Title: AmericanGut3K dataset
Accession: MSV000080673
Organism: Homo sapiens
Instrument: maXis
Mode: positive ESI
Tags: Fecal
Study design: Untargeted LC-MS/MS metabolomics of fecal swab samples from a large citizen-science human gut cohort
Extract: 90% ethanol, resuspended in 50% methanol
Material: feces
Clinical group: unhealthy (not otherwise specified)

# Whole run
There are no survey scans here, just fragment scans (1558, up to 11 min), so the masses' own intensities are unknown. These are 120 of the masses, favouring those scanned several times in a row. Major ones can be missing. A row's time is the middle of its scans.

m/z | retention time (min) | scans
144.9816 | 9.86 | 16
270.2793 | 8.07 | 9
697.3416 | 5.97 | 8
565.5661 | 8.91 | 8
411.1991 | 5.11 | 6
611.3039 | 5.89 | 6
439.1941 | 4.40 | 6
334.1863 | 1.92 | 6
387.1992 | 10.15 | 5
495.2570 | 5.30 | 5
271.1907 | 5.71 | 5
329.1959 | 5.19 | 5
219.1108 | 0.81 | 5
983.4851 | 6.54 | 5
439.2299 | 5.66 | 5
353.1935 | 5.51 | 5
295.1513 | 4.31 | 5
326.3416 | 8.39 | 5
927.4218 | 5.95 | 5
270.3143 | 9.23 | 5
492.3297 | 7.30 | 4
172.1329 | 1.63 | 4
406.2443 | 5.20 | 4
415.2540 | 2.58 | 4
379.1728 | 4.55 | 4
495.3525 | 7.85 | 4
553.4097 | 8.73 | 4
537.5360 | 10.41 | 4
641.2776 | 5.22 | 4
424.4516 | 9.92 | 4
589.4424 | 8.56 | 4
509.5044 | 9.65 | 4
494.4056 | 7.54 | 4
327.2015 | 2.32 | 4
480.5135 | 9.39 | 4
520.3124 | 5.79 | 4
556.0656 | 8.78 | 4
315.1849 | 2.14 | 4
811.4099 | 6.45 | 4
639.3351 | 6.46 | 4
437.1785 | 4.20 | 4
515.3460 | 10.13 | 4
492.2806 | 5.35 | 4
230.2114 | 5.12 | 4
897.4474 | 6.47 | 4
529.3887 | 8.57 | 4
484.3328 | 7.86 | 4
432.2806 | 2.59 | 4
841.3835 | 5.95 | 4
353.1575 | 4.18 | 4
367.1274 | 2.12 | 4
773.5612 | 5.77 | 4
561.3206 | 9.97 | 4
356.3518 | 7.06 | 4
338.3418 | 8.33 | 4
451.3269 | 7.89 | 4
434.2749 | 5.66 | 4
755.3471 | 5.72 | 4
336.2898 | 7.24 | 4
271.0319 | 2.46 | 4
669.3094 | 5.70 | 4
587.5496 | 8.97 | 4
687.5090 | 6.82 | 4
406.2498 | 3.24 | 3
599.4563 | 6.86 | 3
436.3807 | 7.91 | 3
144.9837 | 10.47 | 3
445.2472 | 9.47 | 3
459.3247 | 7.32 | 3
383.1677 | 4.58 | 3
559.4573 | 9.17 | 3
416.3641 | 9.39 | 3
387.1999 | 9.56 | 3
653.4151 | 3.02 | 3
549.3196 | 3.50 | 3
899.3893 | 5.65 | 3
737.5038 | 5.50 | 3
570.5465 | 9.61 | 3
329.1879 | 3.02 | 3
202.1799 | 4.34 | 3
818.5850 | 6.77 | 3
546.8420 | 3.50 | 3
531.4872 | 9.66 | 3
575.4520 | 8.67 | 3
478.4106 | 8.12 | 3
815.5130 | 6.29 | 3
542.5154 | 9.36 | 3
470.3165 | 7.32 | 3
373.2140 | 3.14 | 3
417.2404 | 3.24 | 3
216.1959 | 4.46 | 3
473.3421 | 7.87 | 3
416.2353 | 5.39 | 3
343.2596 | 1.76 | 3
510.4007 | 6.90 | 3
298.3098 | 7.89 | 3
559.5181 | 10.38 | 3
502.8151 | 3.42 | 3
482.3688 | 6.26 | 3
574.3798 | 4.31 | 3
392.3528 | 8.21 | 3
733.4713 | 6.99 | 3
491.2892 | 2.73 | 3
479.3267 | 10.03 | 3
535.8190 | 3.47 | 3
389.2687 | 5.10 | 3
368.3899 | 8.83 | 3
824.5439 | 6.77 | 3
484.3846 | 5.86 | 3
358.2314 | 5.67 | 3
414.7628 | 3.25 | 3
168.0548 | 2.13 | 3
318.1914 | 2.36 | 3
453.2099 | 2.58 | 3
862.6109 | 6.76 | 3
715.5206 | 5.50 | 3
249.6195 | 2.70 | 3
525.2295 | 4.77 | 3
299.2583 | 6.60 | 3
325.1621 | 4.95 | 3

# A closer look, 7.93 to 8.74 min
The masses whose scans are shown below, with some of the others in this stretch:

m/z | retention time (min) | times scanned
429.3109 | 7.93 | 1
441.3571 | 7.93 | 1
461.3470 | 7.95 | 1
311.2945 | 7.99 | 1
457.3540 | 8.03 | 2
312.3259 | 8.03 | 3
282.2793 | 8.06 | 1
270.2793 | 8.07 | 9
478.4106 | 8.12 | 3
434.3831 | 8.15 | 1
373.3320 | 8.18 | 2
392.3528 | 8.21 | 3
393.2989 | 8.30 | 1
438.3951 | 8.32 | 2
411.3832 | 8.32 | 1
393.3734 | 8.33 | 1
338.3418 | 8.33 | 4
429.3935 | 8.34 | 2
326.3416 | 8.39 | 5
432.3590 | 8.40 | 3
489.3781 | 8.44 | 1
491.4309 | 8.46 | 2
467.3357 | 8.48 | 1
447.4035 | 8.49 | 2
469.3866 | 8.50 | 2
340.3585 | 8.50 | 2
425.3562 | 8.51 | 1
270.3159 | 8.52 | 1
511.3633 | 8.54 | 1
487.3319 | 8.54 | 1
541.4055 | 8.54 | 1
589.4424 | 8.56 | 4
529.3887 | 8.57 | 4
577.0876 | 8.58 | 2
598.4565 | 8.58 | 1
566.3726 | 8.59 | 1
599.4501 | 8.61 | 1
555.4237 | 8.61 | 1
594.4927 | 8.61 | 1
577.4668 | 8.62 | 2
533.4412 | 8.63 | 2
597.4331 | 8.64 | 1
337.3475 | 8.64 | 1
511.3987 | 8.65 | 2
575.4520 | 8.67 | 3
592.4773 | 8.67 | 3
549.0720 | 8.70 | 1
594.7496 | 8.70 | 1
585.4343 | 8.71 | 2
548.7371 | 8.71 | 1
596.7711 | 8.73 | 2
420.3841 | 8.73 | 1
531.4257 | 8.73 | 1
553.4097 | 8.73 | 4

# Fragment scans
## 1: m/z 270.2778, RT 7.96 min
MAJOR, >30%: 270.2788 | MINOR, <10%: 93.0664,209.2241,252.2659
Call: Tentative composition C17H36NO+. This scan alone may not settle the call.

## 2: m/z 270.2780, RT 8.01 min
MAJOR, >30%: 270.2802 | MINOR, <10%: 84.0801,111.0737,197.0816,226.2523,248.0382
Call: Tentative composition C17H36NO+. This scan alone may not settle the call.

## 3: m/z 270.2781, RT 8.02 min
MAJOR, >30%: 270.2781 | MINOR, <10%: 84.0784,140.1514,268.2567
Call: Tentative composition C17H36NO+. This scan alone may not settle the call.

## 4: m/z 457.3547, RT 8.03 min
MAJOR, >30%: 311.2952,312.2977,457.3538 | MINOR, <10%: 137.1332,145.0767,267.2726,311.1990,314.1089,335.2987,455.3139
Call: Tentative composition C26H49O6+. This scan alone may not settle the call. Estimated probability 0.82.

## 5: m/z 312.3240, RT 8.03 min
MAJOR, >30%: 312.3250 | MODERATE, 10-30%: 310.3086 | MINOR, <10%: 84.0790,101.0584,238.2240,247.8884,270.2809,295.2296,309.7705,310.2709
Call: The ion is C20H42NO+. This scan alone may not settle the call.

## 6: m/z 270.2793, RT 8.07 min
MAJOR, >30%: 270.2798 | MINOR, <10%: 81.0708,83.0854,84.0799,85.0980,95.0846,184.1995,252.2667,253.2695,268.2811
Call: Likely formula C17H35NO ([M+H]+, ion C17H36NO+).

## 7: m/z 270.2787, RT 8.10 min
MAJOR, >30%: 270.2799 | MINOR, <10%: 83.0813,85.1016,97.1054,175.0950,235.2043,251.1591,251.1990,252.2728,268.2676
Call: Tentative composition C17H36NO+.

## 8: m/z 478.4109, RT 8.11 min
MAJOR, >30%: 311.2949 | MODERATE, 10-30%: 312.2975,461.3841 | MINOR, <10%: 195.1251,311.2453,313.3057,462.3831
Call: The ion is C26H56NO6+. Some main peaks are unassigned, so the spectrum may be mixed.

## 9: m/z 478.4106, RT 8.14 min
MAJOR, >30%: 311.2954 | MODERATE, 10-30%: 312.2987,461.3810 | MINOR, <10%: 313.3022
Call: The ion is C26H56NO6+. Some main peaks are unassigned, so the spectrum may be mixed.

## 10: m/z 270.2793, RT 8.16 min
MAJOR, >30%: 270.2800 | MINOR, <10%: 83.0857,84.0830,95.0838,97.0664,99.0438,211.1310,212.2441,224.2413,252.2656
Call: Tentative composition C17H36NO+.

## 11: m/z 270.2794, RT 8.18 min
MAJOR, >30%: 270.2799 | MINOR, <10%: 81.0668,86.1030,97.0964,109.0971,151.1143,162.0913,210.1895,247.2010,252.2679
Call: The ion is C17H36NO+.

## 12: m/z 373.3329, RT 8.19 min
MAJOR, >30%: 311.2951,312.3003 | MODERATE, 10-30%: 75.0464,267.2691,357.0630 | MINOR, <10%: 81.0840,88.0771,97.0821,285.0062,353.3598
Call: Likely formula C22H44O4 ([M+H]+, ion C22H45O4+). This scan alone may not settle the call. Estimated probability 0.78.
Structure candidates for C22H44O4 [M+H]+, most likely first:
2-(2-hydroxyethoxy)ethyl octadecanoate, CCCCCCCCCCCCCCCCCC(=O)OCCOCCO: 34%
2-(2-hydroxyethoxy)ethyl 16-methylheptadecanoate, CC(C)CCCCCCCCCCCCCCC(=O)OCCOCCO: 8%
2-(2-hydroxyethoxy)ethyl 2-octyldecanoate, CCCCCCCCC(CCCCCCCC)C(=O)OCCOCCO: 7%
other: 51%

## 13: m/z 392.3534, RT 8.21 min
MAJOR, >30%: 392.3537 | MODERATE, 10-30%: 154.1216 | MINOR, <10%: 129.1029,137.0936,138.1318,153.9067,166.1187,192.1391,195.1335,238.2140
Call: Fragment formulas: 192.1391 C12H18NO+, 154.1216 C9H16NO+. Tentative composition C25H46NO2+.

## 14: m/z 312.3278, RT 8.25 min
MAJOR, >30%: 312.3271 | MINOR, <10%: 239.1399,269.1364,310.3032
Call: Tentative composition C20H42NO+. This scan alone may not settle the call.

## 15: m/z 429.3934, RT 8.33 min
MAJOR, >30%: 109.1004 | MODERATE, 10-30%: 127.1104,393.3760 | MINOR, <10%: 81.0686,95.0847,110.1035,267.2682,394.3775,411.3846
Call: Tentative composition C26H53O4+. This scan alone may not settle the call. Estimated probability 0.81.

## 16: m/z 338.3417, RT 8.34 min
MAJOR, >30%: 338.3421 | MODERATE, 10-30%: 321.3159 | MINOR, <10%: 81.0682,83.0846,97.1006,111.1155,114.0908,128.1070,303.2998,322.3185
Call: Fragments: 321.3159 C22H41O+, 128.1070 C7H14NO+, 114.0908 C6H12NO+, 97.1006 C7H13+, 83.0846 C6H11+. A weak lead: FA 22:1 amide, C22H43NO, [M+H]+. Estimated probability 0.50.

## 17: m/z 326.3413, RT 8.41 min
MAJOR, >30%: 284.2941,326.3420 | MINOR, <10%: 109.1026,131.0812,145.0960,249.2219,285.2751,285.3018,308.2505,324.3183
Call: Tentative composition C21H44NO+. Estimated probability 0.78.

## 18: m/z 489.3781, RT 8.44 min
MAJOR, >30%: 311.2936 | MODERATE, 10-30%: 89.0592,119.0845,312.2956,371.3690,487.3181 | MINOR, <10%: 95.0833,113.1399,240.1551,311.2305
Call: Assigned product ions: 311.2936 C20H39O2+, 119.0845 C9H11+. Tentative composition C27H53O7+. Estimated probability 0.81.
Structure candidates for C27H52O7 [M+H]+, most likely first:
CCCCCCCCCCCCCCCCCC(=O)OCCOCCOCCOCCC(=O)O: 6%
CCCCCCCCCCCCCCCCCC(=O)OCCOCCOCCOCC(=O)OC: 4%
other: 90%

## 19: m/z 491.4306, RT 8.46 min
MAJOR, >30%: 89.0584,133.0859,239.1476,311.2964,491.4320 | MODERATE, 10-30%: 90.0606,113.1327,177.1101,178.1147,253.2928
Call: Assigned ions: 239.1476 C10H23O6+, 113.1327 C8H17+. Likely formula C28H58O6 ([M+H]+, ion C28H59O6+).

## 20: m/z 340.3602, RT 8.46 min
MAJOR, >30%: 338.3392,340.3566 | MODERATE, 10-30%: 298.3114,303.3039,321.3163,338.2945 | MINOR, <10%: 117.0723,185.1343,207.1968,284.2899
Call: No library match. No formula scored well. Mass differences fit C3H6 to 298.3114.

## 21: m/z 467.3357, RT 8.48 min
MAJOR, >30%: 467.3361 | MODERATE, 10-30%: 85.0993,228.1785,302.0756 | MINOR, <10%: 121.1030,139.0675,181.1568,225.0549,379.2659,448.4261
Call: Tentative composition C27H47O6+. This scan alone may not settle the call.

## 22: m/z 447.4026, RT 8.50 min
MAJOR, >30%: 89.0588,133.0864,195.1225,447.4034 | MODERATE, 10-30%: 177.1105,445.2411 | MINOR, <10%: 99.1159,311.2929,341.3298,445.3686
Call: Tentatively 2-[2-[2-(2-octadecoxyethoxy)ethoxy]ethoxy]ethanol, CCCCCCCCCCCCCCCCCCOCCOCCOCCOCCO or a related isomer (C26H54O5, [M+H]+). This scan alone may not settle the call. Estimated probability 0.62.

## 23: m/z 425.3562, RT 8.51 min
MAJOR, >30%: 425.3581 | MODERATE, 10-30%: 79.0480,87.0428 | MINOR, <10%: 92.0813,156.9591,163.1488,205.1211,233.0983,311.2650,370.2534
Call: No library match. No formula scored well. Fragments with one fitting formula: 163.1488 C12H19+.

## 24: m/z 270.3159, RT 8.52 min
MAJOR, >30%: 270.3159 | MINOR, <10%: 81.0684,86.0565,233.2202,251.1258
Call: The ion is C18H40N+. This scan alone may not settle the call.

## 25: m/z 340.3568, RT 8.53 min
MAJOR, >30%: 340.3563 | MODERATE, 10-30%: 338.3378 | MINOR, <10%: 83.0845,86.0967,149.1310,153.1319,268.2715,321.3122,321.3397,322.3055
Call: The ion is C22H46NO+. This scan alone may not settle the call.

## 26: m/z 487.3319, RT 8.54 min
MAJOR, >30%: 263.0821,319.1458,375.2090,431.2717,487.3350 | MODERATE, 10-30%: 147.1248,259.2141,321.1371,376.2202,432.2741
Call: The ion is C30H48O3P+. This scan alone may not settle the call. Estimated probability 0.93.
Structure candidates for C30H47O3P [M+H]+, most likely first:
bis(2,4-ditert-butylphenyl) ethyl phosphite, CCOP(Oc1ccc(C(C)(C)C)cc1C(C)(C)C)Oc1ccc(C(C)(C)C)cc1C(C)(C)C: 11%
other: 89%

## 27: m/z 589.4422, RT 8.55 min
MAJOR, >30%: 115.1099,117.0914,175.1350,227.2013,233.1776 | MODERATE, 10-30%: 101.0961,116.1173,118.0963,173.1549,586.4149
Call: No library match. No formula scored well. Fragments with one fitting formula: 117.0914 C6H13O2+, 116.1173 C5H14N3+.

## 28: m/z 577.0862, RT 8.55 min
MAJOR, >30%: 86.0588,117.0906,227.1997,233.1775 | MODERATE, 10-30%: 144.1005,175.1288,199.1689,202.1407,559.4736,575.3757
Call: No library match. No formula scored well. Fragments with one fitting formula: 86.0588 C4H8NO+.

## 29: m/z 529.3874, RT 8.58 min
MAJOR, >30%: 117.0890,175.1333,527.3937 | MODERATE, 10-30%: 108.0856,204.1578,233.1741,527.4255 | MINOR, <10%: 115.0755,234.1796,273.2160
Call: Tentative composition C33H53O5+. This scan alone may not settle the call. Some main peaks are unassigned, so the spectrum may be mixed.

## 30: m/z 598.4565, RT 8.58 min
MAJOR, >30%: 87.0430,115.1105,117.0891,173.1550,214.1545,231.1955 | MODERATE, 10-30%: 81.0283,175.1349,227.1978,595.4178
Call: Tentative composition C30H64NO10+. This scan alone may not settle the call.

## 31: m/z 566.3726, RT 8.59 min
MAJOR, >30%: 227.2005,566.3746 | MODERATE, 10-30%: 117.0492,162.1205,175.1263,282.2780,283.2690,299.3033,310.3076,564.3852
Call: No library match. No formula scored well.

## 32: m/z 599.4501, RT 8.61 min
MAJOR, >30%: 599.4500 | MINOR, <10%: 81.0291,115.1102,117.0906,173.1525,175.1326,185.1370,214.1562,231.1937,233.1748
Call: Tentative composition C32H64NaO8+. This scan alone may not settle the call. Estimated probability 0.76.

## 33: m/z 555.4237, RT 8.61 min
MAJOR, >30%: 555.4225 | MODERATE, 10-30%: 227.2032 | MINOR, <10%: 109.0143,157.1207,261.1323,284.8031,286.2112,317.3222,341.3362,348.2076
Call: Tentative composition C30H60NaO7+. This scan alone may not settle the call.

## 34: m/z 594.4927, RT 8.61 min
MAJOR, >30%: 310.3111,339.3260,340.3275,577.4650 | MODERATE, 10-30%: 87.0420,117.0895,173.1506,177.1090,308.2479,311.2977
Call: Tentative composition C32H68NO8+. This ion alone may not settle the call.

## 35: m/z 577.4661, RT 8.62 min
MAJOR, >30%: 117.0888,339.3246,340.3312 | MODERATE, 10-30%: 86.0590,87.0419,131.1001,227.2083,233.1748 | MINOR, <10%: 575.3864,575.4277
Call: Peaks explained: 339.3246 C22H43O2+, 233.1748 C12H25O4+. Tentative composition C32H65O8+. Estimated probability 0.59.

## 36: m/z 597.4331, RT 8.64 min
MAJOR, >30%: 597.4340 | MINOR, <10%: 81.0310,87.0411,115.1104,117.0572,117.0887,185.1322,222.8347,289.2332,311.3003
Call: Tentative composition C32H62NaO8+. This ion alone may not settle the call.

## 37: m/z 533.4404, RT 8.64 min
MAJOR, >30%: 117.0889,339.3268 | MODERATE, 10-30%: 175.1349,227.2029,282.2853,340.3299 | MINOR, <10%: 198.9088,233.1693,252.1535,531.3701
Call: Likely formula C30H60O7 ([M+H]+, ion C30H61O7+). This scan alone may not settle the call. Estimated probability 0.92.
Structure candidates for C30H60O7 [M+H]+, most likely first:
CCCCCCCCCCCCCCCCCCCC(=O)OCCOCCOCCOCCOCCO (in silico): 13%
other: 87%

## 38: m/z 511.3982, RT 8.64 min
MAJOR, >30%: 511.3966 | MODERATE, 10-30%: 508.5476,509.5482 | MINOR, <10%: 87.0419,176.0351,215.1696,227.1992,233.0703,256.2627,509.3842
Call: Tentative composition C28H56NaO6+. This scan alone may not settle the call.

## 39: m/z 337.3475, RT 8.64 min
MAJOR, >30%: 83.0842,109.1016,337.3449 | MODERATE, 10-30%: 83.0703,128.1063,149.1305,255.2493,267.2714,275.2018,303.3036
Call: The ion is C23H45O+. This scan alone may not settle the call.

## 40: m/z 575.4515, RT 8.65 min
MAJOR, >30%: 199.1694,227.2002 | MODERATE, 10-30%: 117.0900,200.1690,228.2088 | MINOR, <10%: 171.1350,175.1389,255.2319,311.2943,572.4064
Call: Fragments: 311.2943 C20H39O2+, 255.2319 C16H31O2+, 227.2002 C14H27O2+, 199.1694 C12H23O2+, 117.0900 C6H13O2+. Tentatively CCCCCCCCCCCC(=O)OCCOCCOCCOCCOCCOC(=O)CCCCCCCCC or a related isomer (C32H62O8, [M+H]+). Estimated probability 0.68. Likely class: Glycerolipids.

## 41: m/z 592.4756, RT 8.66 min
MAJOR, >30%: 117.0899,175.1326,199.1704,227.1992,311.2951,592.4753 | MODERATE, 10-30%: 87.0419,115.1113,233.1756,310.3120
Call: Elutes with scan 40, and together they fit one molecule, C32H62O8, as [M+H]+ there and [M+NH4]+ here. So this ion is probably C32H66NO8+.

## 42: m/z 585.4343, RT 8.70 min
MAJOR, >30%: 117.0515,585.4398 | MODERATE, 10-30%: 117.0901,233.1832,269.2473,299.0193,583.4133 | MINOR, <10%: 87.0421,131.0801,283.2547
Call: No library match. No formula scored well.

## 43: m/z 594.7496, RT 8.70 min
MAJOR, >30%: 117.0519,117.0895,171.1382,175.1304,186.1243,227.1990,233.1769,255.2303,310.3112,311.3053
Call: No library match. No formula scored well. Fragments with one fitting formula: 171.1382 C10H19O2+.

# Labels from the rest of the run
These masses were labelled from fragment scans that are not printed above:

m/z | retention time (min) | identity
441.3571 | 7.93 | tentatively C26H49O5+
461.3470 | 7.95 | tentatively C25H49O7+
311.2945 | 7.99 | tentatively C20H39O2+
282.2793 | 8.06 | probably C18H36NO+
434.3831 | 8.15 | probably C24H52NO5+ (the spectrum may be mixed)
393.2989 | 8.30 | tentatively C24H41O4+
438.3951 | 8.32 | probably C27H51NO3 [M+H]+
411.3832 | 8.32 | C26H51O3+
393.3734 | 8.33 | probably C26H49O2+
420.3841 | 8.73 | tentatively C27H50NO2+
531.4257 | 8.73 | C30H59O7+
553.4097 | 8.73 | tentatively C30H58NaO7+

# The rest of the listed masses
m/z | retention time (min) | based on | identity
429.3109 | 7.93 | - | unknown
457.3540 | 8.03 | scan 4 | tentatively C26H49O6+
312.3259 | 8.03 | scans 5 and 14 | probably C20H42NO+
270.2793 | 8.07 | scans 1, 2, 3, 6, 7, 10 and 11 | probably C17H35NO [M+H]+
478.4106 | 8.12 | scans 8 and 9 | probably C26H56NO6+ (the spectrum may be mixed)
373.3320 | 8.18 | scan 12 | probably C22H44O4 [M+H]+
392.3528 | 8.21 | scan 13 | tentatively C25H46NO2+
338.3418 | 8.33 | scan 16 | tentatively FA 22:1 amide, C22H43NO [M+H]+, usually a lab contaminant
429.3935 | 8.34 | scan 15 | tentatively C26H53O4+
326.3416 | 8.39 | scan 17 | tentatively C21H44NO+
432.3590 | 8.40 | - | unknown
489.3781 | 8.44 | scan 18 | tentatively C27H53O7+
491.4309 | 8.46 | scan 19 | probably C28H58O6 [M+H]+
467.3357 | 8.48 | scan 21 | tentatively C27H47O6+
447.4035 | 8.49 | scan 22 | tentatively 2-[2-[2-(2-octadecoxyethoxy)ethoxy]ethoxy]ethanol or an isomer, C26H54O5 [M+H]+, usually a lab contaminant
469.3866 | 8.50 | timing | probably [M+Na]+ of the molecule that gives 447.4035 (C26H54O5), usually a lab contaminant
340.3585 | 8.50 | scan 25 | probably C22H46NO+
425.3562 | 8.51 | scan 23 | unknown
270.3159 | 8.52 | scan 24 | probably C18H40N+
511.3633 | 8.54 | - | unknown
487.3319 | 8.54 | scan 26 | probably C30H48O3P+
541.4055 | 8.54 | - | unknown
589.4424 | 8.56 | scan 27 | unknown
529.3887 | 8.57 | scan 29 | tentatively C33H53O5+ (the spectrum may be mixed)
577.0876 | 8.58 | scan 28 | unknown
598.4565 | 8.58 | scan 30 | tentatively C30H64NO10+
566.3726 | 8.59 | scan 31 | unknown
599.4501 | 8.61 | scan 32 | tentatively C32H64NaO8+
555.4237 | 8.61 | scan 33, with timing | probably [M+Na]+ of the molecule that gives 533.4412 (C30H60O7)
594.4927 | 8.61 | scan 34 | tentatively C32H68NO8+
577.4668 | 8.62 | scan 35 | tentatively C32H65O8+
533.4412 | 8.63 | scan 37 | probably C30H60O7 [M+H]+
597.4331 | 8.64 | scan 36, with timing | probably [M+Na]+ of the molecule that gives 575.4520 (C32H62O8), usually a lab contaminant
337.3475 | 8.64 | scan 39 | probably C23H45O+
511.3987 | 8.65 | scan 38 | tentatively C28H56NaO6+
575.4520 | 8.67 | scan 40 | tentatively CCCCCCCCCCCC(=O)OCCOCCOCCOCCOCCOC(=O)CCCCCCCCC or an isomer, C32H62O8 [M+H]+, usually a lab contaminant
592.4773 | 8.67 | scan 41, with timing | probably [M+NH4]+ of the molecule that gives 575.4520 (C32H62O8), usually a lab contaminant
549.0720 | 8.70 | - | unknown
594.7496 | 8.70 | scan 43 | unknown
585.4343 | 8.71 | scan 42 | unknown
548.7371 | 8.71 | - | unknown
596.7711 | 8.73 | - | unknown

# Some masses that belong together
- At 8.49 min, 2 masses probably come from one molecule, tentatively 2-[2-[2-(2-octadecoxyethoxy)ethoxy]ethoxy]ethanol or an isomer (C26H54O5), usually a lab contaminant: 447.4035 [M+H]+ and 469.3866 [M+Na]+.
- At 8.63 min, 2 masses probably come from one molecule, C30H60O7: 533.4412 [M+H]+ and 555.4237 [M+Na]+.
- At 8.67 min, 3 masses probably come from one molecule, tentatively CCCCCCCCCCCC(=O)OCCOCCOCCOCCOCCOC(=O)CCCCCCCCC or an isomer (C32H62O8), usually a lab contaminant: 575.4520 [M+H]+, 597.4331 [M+Na]+ and 592.4773 [M+NH4]+.